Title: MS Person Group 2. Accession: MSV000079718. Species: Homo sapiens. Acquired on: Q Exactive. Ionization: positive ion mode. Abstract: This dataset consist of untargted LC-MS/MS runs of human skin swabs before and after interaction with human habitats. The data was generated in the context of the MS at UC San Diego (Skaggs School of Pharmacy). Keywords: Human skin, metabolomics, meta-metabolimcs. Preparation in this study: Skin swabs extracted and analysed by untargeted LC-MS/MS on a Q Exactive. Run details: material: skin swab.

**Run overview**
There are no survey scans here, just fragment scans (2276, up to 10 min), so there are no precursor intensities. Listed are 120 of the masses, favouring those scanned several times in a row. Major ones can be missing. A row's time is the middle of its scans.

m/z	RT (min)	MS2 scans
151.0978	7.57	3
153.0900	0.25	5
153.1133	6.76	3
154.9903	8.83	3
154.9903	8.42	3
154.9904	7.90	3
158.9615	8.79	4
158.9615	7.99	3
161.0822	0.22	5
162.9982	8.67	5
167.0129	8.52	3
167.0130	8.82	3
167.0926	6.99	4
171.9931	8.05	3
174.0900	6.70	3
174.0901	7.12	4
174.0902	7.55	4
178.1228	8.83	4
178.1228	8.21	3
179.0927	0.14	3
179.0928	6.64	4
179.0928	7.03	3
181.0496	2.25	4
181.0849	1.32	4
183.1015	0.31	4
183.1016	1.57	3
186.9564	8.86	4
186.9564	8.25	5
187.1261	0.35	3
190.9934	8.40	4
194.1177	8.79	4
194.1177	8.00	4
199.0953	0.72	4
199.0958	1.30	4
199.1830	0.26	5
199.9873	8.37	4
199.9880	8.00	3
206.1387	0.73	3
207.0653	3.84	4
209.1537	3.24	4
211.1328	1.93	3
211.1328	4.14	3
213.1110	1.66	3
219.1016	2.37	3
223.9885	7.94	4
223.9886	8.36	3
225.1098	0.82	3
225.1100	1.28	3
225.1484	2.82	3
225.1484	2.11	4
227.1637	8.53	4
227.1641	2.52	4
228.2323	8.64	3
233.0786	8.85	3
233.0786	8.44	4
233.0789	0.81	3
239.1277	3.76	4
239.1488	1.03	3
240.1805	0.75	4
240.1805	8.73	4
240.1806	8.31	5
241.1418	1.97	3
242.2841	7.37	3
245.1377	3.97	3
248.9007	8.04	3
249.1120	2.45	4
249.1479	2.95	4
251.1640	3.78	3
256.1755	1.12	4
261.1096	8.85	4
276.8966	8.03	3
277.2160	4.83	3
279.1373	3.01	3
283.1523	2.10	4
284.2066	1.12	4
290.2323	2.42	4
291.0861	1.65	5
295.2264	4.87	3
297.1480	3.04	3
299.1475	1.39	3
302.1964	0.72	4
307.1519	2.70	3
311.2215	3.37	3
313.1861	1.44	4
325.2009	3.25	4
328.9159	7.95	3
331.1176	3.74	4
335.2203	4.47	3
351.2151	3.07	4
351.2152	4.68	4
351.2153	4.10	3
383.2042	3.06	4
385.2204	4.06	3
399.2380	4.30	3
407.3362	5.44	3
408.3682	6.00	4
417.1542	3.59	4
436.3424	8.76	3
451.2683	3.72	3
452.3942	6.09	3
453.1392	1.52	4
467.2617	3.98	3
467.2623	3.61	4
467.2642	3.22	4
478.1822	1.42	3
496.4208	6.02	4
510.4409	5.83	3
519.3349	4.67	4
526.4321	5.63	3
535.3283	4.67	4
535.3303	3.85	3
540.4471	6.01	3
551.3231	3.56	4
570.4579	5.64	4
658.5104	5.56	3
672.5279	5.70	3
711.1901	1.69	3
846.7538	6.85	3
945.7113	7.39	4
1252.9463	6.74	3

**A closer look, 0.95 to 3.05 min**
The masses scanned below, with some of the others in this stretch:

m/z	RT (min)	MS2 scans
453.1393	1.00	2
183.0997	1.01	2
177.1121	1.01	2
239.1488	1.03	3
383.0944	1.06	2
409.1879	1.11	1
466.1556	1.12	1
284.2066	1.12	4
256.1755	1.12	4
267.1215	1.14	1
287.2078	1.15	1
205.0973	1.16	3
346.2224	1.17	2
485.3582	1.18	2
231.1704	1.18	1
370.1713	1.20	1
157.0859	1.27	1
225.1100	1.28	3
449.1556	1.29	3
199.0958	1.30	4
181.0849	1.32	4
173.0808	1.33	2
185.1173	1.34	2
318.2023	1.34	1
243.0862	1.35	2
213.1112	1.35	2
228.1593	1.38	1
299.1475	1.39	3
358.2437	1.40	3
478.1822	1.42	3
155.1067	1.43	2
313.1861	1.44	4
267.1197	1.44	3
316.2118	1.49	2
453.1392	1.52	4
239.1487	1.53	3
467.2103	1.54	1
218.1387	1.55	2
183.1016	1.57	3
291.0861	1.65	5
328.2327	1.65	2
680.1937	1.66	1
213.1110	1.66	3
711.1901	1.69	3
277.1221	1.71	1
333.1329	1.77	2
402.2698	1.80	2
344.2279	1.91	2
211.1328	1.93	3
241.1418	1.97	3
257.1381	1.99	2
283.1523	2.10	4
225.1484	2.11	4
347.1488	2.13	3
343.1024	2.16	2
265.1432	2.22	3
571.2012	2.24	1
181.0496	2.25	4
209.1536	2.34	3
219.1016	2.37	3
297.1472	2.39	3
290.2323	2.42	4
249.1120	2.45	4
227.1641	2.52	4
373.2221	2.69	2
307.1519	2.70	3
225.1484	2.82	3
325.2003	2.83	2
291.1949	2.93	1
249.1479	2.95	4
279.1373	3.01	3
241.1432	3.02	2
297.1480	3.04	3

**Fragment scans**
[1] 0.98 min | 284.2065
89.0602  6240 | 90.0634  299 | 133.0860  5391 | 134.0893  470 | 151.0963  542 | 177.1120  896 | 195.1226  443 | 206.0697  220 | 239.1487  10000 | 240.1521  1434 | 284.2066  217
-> Tentatively 3,6,9,12,15-Pentaoxaheptadecan-1-ol, CCOCCOCCOCCOCCOCCO (C12H26O6, [M+NH4]+). Confidence 0.55. Likely class: Organooxygen compounds.
Possible structures for C12H26O6 [M+NH4]+ (probability): 3,6,9,12,15-Pentaoxaheptadecan-1-ol, CCOCCOCCOCCOCCOCCO, p=55%; other, p=45%
Fragment ions: 284.2066: C12H30NO6+ precursor; 239.1487: C10H23O6+ (C2H7N lost); 195.1226: C8H19O5+ (C4H11NO lost); 151.0963: C6H15O4+ (C6H15NO2 lost); 133.0860: C6H13O3+; 89.0602: C4H9O2+

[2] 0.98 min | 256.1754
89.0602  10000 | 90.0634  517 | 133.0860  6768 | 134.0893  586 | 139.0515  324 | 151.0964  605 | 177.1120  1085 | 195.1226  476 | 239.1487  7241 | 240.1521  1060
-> C10H22O6, seen as [M+NH4]+; assigned to pentaethylene glycol, OCCOCCOCCOCCOCCO. Confidence 0.91. Likely class: Organooxygen compounds.
Possible structures for C10H22O6 [M+NH4]+ (probability): pentaethylene glycol, OCCOCCOCCOCCOCCO, p=91%; other, p=9%
Fragment ions: 239.1487: C10H23O6+ (NH3 lost); 195.1226: C8H19O5+ (C2H7NO lost); 177.1120: C8H17O4+; 151.0964: C6H15O4+ (C4H11NO2 lost); 133.0860: C6H13O3+; 89.0602: C4H9O2+

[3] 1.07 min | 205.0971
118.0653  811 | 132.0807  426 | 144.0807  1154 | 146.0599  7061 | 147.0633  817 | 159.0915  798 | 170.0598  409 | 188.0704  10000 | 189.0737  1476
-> Tryptophan, C11H12N2O2, [M+H]+, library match (level 2). SMILES NC(Cc1c[nH]c2ccccc12)C(=O)O Ambiguous: O=C(O)CNCc1c[nH]c2ccccc12 fits too. (Organoheterocyclic compounds > Indoles and derivatives).
Fragment ions: 188.0704: C11H10NO2+ (NH3 lost); 170.0598: C11H8NO+ (H2O + NH3 lost); 159.0915: C10H11N2+ (CH2O2 lost); 146.0599: C9H8NO+ (C2H5NO lost); 144.0807: C10H10N+ (CH3NO2 lost); 132.0807: C9H10N+ (C2H3NO2 lost); 118.0653: C8H8N+ (C3H5NO2 lost)

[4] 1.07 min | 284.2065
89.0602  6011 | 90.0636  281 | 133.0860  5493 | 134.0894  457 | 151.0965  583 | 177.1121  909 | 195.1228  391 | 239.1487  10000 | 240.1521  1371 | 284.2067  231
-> Tentatively 3,6,9,12,15-Pentaoxaheptadecan-1-ol, CCOCCOCCOCCOCCOCCO (C12H26O6, [M+NH4]+). Confidence 0.55. Likely class: Organooxygen compounds.
Possible structures for C12H26O6 [M+NH4]+ (probability): 3,6,9,12,15-Pentaoxaheptadecan-1-ol, CCOCCOCCOCCOCCOCCO, p=55%; other, p=45%
Fragment ions: 284.2067: C12H30NO6+ precursor; 239.1487: C10H23O6+ (C2H7N lost); 151.0965: C6H15O4+ (C6H15NO2 lost); 133.0860: C6H13O3+; 89.0602: C4H9O2+

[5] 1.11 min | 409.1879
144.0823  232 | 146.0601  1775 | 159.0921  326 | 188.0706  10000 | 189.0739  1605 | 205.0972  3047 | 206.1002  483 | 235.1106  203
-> Comes out with scan 3, and the two masses fit one molecule, C11H12N2O2, as [M+H]+ there and [2M+H]+ here. That would make the ion C22H25N4O4+.
Fragment ions: 205.0972: C11H13N2O2+; 188.0706: C11H10NO2+; 146.0601: C9H8NO+

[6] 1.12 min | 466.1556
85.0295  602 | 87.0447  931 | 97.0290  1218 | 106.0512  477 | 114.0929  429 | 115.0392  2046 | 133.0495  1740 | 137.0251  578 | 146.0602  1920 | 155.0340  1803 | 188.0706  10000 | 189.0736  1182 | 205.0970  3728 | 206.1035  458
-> Composition C18H28NO13+; not identified further. Confidence 0.99.
Fragment ions: 206.1035: C8H16NO5+; 188.0706: C11H10NO2+; 155.0340: C7H7O4+; 133.0495: C5H9O4+; 115.0392: C5H7O3+; 97.0290: C5H5O2+; 87.0447: C4H7O2+

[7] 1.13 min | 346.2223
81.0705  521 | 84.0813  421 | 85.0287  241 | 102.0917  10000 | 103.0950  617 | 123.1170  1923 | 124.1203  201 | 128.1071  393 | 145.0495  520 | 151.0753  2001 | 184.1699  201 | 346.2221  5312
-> C17H32NO6+; most likely C17H31NO6 as [M+H]+. No structure assigned. Confidence 0.97.
Possible structures for C17H31NO6 [M+H]+ (probability): CC1(C)CC(OC(=O)CCC(=O)OCCO)CC(C)(C)N1CCO (in silico), p=16%; CC1(C)CC(OCCOC(=O)CCC(=O)O)CC(C)(C)N1CCO (in silico), p=5%; other, p=79%
Fragment ions: 346.2221: C17H32NO6+ precursor; 151.0753: C9H11O2+; 145.0495: C6H9O4+; 123.1170: C9H15+; 102.0917: C5H12NO+; 84.0813: C5H10N+; 81.0705: C6H9+

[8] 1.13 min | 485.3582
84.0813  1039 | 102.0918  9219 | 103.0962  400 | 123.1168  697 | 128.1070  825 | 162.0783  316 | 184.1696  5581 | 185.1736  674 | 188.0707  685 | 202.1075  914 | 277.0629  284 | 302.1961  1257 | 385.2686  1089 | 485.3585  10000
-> C26H49N2O6+; most likely C26H48N2O6 as [M+H]+. No structure assigned. Confidence 0.97.
Possible structures for C26H48N2O6 [M+H]+ (probability): CC1(C)CC(OC(=O)CCC(=O)OC2CC(C)(C)N(CCO)C(C)(C)C2)CC(C)(C)N1CCO, p=49%; CCON1C(C)(C)CC(OC(=O)CCC(=O)OC2CC(C)(C)N(OCC)C(C)(C)C2)CC1(C)C, p=5%; other, p=46%
Fragment ions: 485.3585: C26H49N2O6+ precursor; 385.2686: C20H37N2O5+ (C6H12O lost); 302.1961: C15H28NO5+ (C11H21NO lost); 202.1075: C9H16NO4+; 188.0707: C11H10NO2+; 184.1696: C11H22NO+; 128.1070: C7H14NO+; 123.1168: C9H15+; 102.0918: C5H12NO+; 84.0813: C5H10N+

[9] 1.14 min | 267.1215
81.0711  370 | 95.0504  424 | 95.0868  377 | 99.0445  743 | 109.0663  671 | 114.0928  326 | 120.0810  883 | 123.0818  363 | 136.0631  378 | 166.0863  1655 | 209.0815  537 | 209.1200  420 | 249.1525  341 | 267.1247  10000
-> By mass alone: 120.0810 C8H10N+, 99.0445 C5H7O2+. Often a marker: 120.0810 (phenylalanine immonium); isomers are possible. Formula: undetermined. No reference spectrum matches.

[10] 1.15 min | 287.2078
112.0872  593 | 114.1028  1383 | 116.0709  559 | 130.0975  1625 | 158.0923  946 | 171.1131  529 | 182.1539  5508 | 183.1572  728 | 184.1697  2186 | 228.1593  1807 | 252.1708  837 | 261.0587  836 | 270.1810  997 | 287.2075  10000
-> Tentative composition C13H27N4O3+. Confidence 0.57.
Fragment ions: 287.2075: C13H27N4O3+ precursor; 270.1810: C13H24N3O3+ (NH3 lost); 252.1708: C13H22N3O2+ (H2O + NH3 lost); 228.1593: C12H22NO3+ (CH5N3 lost); 184.1697: C11H22NO+ (C2H5N3O2 lost); 182.1539: C11H20NO+ (C2H7N3O2 lost); 171.1131: C8H15N2O2+ (C5H12N2O lost); 158.0923: C6H12N3O2+ (C7H15NO lost); 130.0975: C5H12N3O+ (C8H15NO2 lost); 116.0709: C5H10NO2+ (C8H17N3O lost); 114.1028: C5H12N3+ (C8H15NO3 lost); 112.0872: C5H10N3+ (C8H17NO3 lost)

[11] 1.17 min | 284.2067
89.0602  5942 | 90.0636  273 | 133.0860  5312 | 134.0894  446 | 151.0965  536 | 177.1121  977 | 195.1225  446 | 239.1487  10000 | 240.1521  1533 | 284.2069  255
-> Tentatively 3,6,9,12,15-Pentaoxaheptadecan-1-ol, CCOCCOCCOCCOCCOCCO (C12H26O6, [M+NH4]+). Confidence 0.55. Likely class: Organooxygen compounds.
Possible structures for C12H26O6 [M+NH4]+ (probability): 3,6,9,12,15-Pentaoxaheptadecan-1-ol, CCOCCOCCOCCOCCOCCO, p=55%; other, p=45%
Fragment ions: 284.2069: C12H30NO6+ precursor; 239.1487: C10H23O6+ (C2H7N lost); 195.1225: C8H19O5+ (C4H11NO lost); 151.0965: C6H15O4+ (C6H15NO2 lost); 133.0860: C6H13O3+; 89.0602: C4H9O2+

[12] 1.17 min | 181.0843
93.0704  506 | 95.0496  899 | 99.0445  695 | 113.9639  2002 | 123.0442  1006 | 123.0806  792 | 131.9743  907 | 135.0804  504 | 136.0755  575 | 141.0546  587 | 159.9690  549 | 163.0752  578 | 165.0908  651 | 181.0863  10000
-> By mass alone: 141.0546 C7H9O3+, 135.0804 C9H11O+, 123.0442 C7H7O2+, 99.0445 C5H7O2+. Formula: undetermined. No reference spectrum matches.

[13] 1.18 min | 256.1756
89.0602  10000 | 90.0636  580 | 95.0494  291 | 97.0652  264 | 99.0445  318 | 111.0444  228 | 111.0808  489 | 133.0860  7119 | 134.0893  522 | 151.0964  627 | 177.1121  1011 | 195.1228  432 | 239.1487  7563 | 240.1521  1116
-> Likely pentaethylene glycol, OCCOCCOCCOCCOCCO (C10H22O6, [M+NH4]+). Confidence 0.89. Likely class: Organooxygen compounds.
Possible structures for C10H22O6 [M+NH4]+ (probability): pentaethylene glycol, OCCOCCOCCOCCOCCO, p=89%; other, p=11%
Fragment ions: 239.1487: C10H23O6+ (NH3 lost); 195.1228: C8H19O5+ (C2H7NO lost); 177.1121: C8H17O4+; 151.0964: C6H15O4+ (C4H11NO2 lost); 133.0860: C6H13O3+; 111.0808: C7H11O+; 89.0602: C4H9O2+

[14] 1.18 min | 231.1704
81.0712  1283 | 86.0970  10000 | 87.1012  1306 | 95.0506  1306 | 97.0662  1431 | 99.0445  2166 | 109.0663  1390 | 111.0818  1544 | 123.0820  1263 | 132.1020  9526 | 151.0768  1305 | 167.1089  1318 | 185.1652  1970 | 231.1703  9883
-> C11H23N2O3+; most likely C11H22N2O3 as [M+H]+. No structure assigned. A better scan would help confirm this. Confidence 0.76.
Possible structures for C11H22N2O3 [M+H]+ (probability): 2-(5-aminopentanoylamino)-4-methylpentanoic acid, CC(C)CC(NC(=O)CCCCN)C(=O)O, p=18%; Valylleucine, CC(C)CC(NC(=O)C(N)C(C)C)C(=O)O, p=9%; other, p=73%
Fragment ions: 231.1703: C11H23N2O3+ precursor; 185.1652: C10H21N2O+ (CH2O2 lost); 132.1020: C6H14NO2+ (C5H9NO lost); 99.0445: C5H7O2+ (C6H16N2O lost); 86.0970: C5H12N+ (C6H11NO3 lost)

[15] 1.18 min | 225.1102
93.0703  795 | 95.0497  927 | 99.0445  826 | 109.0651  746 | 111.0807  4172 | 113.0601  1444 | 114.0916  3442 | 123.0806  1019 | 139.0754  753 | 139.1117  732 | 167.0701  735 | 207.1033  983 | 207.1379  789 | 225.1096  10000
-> Tentative composition C10H18NaO4+. Confidence 0.85.
Possible structures for C10H18O4 [M+Na]+ (probability): Sebacic acid, O=C(O)CCCCCCCCC(=O)O, p=12%; other, p=88%
Fragment ions: 225.1096: C10H18NaO4+ precursor; 139.1117: C9H15O+ (CH3NaO3 lost); 139.0754: C8H11O2+; 113.0601: C6H9O2+ (C4H9NaO2 lost); 111.0807: C7H11O+ (C3H7NaO3 lost); 109.0651: C7H9O+; 99.0445: C5H7O2+ (C5H11NaO2 lost); 95.0497: C6H7O+; 93.0703: C7H9+

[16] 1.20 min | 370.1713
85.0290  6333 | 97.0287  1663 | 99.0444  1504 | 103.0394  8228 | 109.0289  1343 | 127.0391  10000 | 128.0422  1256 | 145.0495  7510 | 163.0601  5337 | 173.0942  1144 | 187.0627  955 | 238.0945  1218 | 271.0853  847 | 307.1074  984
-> C14H28NO10+; most likely C14H24O10 as [M+NH4]+. No structure assigned. Confidence 0.98. Likely class: Saccharolipids.
Possible structures for C14H24O10 [M+NH4]+ (probability): CCOC1OC(COC(=O)CC(C)(O)CC(=O)O)C(O)C(O)C1O, p=23%; CCOC1OC(CO)C(OC(=O)CC(C)(O)CC(=O)O)C(O)C1O, p=7%; other, p=70%
Fragment ions: 163.0601: C6H11O5+; 145.0495: C6H9O4+; 127.0391: C6H7O3+; 109.0289: C6H5O2+; 103.0394: C4H7O3+; 99.0444: C5H7O2+; 97.0287: C5H5O2+; 85.0290: C4H5O2+

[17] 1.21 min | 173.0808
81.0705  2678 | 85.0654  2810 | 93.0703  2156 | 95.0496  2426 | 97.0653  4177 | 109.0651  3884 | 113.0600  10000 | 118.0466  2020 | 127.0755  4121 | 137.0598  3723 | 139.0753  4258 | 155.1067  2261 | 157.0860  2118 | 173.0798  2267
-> Composition C8H13O4+; not identified further. Confidence 1.00.
Fragment ions: 173.0798: C8H13O4+ precursor; 137.0598: C8H9O2+ (2 H2O lost); 127.0755: C7H11O2+ (CH2O2 lost); 113.0600: C6H9O2+ (C2H4O2 lost); 109.0651: C7H9O+ (CH2O2 + H2O lost); 97.0653: C6H9O+ (C2H4O3 lost); 95.0496: C6H7O+ (C2H6O3 lost); 93.0703: C7H9+ (CH4O4 lost); 85.0654: C5H9O+ (C3H4O3 lost); 81.0705: C6H9+ (C2H4O4 lost)

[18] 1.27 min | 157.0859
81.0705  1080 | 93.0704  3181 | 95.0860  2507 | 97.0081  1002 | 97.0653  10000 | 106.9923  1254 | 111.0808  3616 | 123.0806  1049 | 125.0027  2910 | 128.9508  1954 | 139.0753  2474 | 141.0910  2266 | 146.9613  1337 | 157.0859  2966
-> Composition C8H13O3+; not identified further. Confidence 0.99.
Fragment ions: 157.0859: C8H13O3+ precursor; 139.0753: C8H11O2+ (H2O lost); 111.0808: C7H11O+ (CH2O2 lost); 97.0653: C6H9O+ (C2H4O2 lost); 95.0860: C7H11+ (CH2O3 lost); 93.0704: C7H9+ (CH2O2 + H2O lost); 81.0705: C6H9+ (C2H4O3 lost)

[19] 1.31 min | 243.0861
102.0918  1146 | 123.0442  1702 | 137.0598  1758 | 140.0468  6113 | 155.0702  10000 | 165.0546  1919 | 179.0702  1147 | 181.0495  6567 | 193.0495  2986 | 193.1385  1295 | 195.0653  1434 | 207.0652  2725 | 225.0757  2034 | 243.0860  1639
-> C11H15O6+; most likely C11H14O6 as [M+H]+. No structure assigned. Confidence 0.98. Likely class: Organooxygen compounds.
Possible structures for C11H14O6 [M+H]+ (probability): 2,3-dihydroxy-1-(4-hydroxy-3,5-dimethoxyphenyl)propan-1-one, COc1cc(C(=O)C(O)CO)cc(OC)c1O, p=48%; methyl 2-hydroxy-2-(4-hydroxy-3,5-dimethoxyphenyl)acetate, COC(=O)C(O)c1cc(OC)c(O)c(OC)c1, p=4%; other, p=48%
Fragment ions: 243.0860: C11H15O6+ precursor; 225.0757: C11H13O5+ (H2O lost); 207.0652: C11H11O4+ (2 H2O lost); 195.0653: C10H11O4+ (CH4O2 lost); 193.0495: C10H9O4+; 181.0495: C9H9O4+ (C2H6O2 lost); 179.0702: C10H11O3+ (CH2O2 + H2O lost); 165.0546: C9H9O3+ (C2H6O3 lost); 155.0702: C8H11O3+ (C3H4O3 lost); 140.0468: C7H8O3+•; 137.0598: C8H9O2+ (C3H6O4 lost); 123.0442: C7H7O2+ (C4H8O4 lost)

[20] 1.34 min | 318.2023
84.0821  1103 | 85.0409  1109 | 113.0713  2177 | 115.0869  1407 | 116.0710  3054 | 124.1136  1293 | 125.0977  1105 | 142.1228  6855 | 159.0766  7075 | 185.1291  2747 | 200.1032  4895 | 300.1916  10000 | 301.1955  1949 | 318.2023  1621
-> Formula only (level 4): C14H27N3O5, [M+H]+.
Fragment ions: 318.2023: C14H28N3O5+ precursor; 300.1916: C14H26N3O4+ (H2O lost); 200.1032: C8H14N3O3+ (C6H14O2 lost); 185.1291: C9H17N2O2+ (C5H11NO3 lost); 159.0766: C6H11N2O3+ (C8H17NO2 lost); 142.1228: C8H16NO+ (C6H12N2O4 lost); 116.0710: C5H10NO2+; 115.0869: C5H11N2O+; 113.0713: C5H9N2O+

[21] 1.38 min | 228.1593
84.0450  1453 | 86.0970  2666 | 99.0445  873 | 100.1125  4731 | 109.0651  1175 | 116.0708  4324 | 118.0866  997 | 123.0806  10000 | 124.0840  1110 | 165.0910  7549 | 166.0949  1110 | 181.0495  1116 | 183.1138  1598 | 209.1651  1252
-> Composition C12H22NO3+; not identified further. Confidence 0.99.
Fragment ions: 165.0910: C10H13O2+; 118.0866: C5H12NO2+ (C7H10O lost); 116.0708: C5H10NO2+ (C7H12O lost); 109.0651: C7H9O+ (C5H13NO2 lost); 100.1125: C6H14N+ (C6H8O3 lost); 99.0445: C5H7O2+ (C7H15NO lost); 86.0970: C5H12N+ (C7H10O3 lost); 84.0450: C4H6NO+ (C8H16O2 lost)

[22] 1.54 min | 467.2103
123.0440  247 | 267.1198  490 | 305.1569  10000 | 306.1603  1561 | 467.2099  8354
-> C18H36NaO12+; most likely C18H36O12 as [M+Na]+. No structure assigned. Confidence 0.77.
Possible structures for C18H36O12 [M+Na]+ (probability): OCCOCCOCCOCCOCCOCCOC1OC(CO)C(O)C(O)C1O (in silico), p=16%; other, p=84%
Fragment ions: 467.2099: C18H36NaO12+ precursor; 305.1569: C12H26NaO7+ (C6H10O5 lost)

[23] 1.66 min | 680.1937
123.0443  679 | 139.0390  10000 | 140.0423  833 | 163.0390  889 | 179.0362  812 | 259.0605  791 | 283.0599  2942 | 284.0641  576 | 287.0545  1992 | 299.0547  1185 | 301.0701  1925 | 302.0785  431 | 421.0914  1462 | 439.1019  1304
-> By mass alone: 139.0390 C7H7O3+, 123.0443 C7H7O2+. Formula: undetermined. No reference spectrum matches.

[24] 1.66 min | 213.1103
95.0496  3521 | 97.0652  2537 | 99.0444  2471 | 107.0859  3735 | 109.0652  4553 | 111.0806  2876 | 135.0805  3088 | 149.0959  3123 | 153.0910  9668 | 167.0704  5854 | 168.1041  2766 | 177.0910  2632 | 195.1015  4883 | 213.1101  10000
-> By mass alone: 135.0805 C9H11O+. Formula: undetermined. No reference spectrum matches.

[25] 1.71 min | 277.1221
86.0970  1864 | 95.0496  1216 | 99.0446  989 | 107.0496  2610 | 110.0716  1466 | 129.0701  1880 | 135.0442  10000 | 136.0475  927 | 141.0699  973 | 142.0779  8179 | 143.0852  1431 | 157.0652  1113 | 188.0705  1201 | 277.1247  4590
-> By mass alone: 143.0852 C11H11+, 141.0699 C11H9+, 129.0701 C10H9+, 107.0496 C7H7O+, 99.0446 C5H7O2+, 95.0496 C6H7O+, 86.0970 C5H12N+. Often a marker: 86.0970 (leucine or isoleucine immonium); isomers are possible. Candidate ion formulas, none certain: C11H21N2O4S+, score 0.10. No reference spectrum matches.

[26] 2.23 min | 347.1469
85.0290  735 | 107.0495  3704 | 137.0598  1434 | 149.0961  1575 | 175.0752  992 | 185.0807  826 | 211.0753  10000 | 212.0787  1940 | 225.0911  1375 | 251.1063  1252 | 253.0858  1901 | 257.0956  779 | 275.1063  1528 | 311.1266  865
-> Tentatively Oc1ccc2cc1-c1cc(ccc1O)CC(O)C(O)CC(O)C(O)C2 or a related isomer (C19H22O6, [M+H]+). Confidence 0.51.
Possible structures for C19H22O6 [M+H]+ (probability): Oc1ccc2cc1-c1cc(ccc1O)CC(O)C(O)CC(O)C(O)C2, p=35%; Oc1ccc2cc1-c1cc(ccc1O)CC(O)C(O)C(O)CC(O)C2, p=10%; other, p=55%
Fragment ions: 275.1063: C19H15O2+; 257.0956: C19H13O+; 253.0858: C16H13O3+; 251.1063: C17H15O2+; 225.0911: C15H13O2+ (C4H10O4 lost); 211.0753: C14H11O2+ (C5H12O4 lost); 185.0807: C9H13O4+ (C10H10O2 lost); 175.0752: C11H11O2+ (C8H12O4 lost); 149.0961: C10H13O+ (C9H10O5 lost); 137.0598: C8H9O2+; 107.0495: C7H7O+; 85.0290: C4H5O2+

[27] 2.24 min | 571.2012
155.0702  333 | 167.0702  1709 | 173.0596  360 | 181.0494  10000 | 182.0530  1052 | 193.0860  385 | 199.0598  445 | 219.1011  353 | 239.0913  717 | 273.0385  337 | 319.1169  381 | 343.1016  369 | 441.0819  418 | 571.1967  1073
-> C26H35O14+; most likely C26H34O14 as [M+H]+. No structure assigned. Confidence 0.85.
Fragment ions: 571.1967: C26H35O14+ precursor; 239.0913: C12H15O5+; 199.0598: C9H11O5+; 181.0494: C9H9O4+; 167.0702: C9H11O3+

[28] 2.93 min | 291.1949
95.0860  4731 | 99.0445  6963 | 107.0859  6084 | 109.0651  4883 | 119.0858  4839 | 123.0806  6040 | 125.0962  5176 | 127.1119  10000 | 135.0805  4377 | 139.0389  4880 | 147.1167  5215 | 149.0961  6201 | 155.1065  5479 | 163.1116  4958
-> Candidate ion formulas, none certain: C18H27O3+, score 0.87. If C18H27O3+: assigned product ions: 163.1116 C11H15O+, 155.1065 C9H15O2+, 149.0961 C10H13O+, 147.1167 C11H15+, 139.0389 C7H7O3+, 135.0805 C9H11O+, 127.1119 C8H15O+, 119.0858 C9H11+, 109.0651 C7H9O+, 107.0859 C8H11+, 99.0445 C5H7O2+, 95.0860 C7H11+. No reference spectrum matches. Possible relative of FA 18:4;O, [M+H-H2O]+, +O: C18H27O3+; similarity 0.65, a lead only.

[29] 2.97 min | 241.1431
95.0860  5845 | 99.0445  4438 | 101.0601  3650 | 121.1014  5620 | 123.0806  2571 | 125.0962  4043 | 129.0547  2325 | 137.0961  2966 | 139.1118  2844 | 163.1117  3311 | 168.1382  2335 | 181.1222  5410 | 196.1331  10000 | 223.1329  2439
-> Tentative composition C13H21O4+. Confidence 0.87.
Possible structures for C13H20O4 [M+H]+ (probability): bis(prop-2-enyl) heptanedioate, C=CCOC(=O)CCCCCC(=O)OCC=C, p=4%; C#CCOC(=O)CCCCCCCCC(=O)O (in silico), p=3%; 9-acetyloxynona-2,7-dienyl acetate, CC(=O)OCC=CCCCC=CCOC(C)=O, p=3%; other, p=90%
Fragment ions: 223.1329: C13H19O3+ (H2O lost); 181.1222: C11H17O2+ (C2H4O2 lost); 163.1117: C11H15O+ (C2H6O3 lost); 139.1118: C9H15O+ (C4H6O3 lost); 137.0961: C9H13O+ (C4H8O3 lost); 129.0547: C6H9O3+ (C7H12O lost); 121.1014: C9H13+ (C4H8O4 lost); 101.0601: C5H9O2+ (C8H12O2 lost); 99.0445: C5H7O2+ (C8H14O2 lost); 95.0860: C7H11+ (C6H10O4 lost)

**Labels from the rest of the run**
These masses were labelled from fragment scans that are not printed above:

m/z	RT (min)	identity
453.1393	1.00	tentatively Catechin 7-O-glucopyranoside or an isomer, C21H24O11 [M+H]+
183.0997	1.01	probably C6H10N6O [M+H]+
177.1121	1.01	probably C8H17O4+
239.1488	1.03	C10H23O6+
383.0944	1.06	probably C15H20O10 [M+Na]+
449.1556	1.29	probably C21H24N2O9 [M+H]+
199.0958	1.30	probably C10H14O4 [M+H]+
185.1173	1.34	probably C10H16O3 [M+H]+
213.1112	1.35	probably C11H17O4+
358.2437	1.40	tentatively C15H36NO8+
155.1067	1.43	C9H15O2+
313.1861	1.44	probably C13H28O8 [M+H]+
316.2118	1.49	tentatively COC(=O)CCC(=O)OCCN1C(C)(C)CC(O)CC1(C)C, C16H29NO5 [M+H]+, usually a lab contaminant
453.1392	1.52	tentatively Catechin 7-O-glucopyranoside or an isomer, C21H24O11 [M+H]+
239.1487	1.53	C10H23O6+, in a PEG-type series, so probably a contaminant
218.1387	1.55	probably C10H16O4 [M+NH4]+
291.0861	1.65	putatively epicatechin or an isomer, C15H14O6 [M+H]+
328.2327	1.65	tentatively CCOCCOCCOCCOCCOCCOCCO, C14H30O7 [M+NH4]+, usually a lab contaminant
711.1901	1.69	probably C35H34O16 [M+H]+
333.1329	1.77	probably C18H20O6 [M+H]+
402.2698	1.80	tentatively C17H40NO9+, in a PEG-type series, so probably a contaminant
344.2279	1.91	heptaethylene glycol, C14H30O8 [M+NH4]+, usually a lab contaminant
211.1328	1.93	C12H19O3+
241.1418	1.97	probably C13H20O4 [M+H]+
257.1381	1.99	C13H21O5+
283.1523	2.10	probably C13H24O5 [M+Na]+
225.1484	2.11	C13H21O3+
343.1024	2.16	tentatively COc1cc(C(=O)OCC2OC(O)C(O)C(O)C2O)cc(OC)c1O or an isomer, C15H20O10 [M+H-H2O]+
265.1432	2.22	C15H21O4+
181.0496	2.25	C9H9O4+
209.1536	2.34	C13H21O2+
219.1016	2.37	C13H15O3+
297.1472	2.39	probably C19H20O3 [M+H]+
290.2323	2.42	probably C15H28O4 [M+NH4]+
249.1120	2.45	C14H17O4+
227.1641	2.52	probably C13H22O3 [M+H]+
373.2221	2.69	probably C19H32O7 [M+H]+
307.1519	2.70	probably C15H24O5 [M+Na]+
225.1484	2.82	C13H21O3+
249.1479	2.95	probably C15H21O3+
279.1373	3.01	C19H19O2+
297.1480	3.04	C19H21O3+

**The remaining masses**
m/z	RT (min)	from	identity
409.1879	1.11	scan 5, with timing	probably [2M+H]+ of the molecule that gives 205.0973 (putatively Tryptophan or an isomer)
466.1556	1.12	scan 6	C18H28NO13+
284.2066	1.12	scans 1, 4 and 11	tentatively 3,6,9,12,15-Pentaoxaheptadecan-1-ol, C12H26O6 [M+NH4]+, usually a lab contaminant
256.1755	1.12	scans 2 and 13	pentaethylene glycol, C10H22O6 [M+NH4]+, usually a lab contaminant
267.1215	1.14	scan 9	unknown
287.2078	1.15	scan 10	tentatively C13H27N4O3+
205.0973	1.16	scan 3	putatively Tryptophan or an isomer, C11H12N2O2 [M+H]+
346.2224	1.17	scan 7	probably C17H31NO6 [M+H]+
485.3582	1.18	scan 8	probably C26H48N2O6 [M+H]+
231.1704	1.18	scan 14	probably C11H22N2O3 [M+H]+
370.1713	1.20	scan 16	probably C14H24O10 [M+NH4]+
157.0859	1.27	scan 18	C8H13O3+
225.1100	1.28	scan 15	tentatively C10H18NaO4+
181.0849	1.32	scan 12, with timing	probably [M+H-H2O]+ of the molecule that gives 199.0958 (C10H14O4)
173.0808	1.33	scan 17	C8H13O4+
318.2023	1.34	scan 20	probably C14H27N3O5 [M+H]+
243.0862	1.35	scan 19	probably C11H14O6 [M+H]+
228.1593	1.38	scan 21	C12H22NO3+
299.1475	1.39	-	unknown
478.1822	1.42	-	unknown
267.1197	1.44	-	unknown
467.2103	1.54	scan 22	probably C18H36O12 [M+Na]+
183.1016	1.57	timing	probably [M+H-H2O]+ of the molecule that gives 218.1387 (C10H16O4)
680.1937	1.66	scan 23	unknown
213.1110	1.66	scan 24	unknown
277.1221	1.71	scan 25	unknown
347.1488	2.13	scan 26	tentatively Oc1ccc2cc1-c1cc(ccc1O)CC(O)C(O)CC(O)C(O)C2 or an isomer, C19H22O6 [M+H]+
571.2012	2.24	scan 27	probably C26H34O14 [M+H]+
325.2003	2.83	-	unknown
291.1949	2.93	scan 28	unknown
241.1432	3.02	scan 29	tentatively C13H21O4+

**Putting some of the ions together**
- At 1.16 min, 2 masses probably come from one molecule, putatively Tryptophan or an isomer (C11H12N2O2): 205.0973 [M+H]+ and 409.1879 [2M+H]+.
- At 1.30 min, 2 masses probably come from one molecule, C10H14O4: 199.0958 [M+H]+ and 181.0849 [M+H-H2O]+.
- At 1.55 min, 2 masses probably come from one molecule, C10H16O4: 218.1387 [M+NH4]+ and 183.1016 [M+H-H2O]+.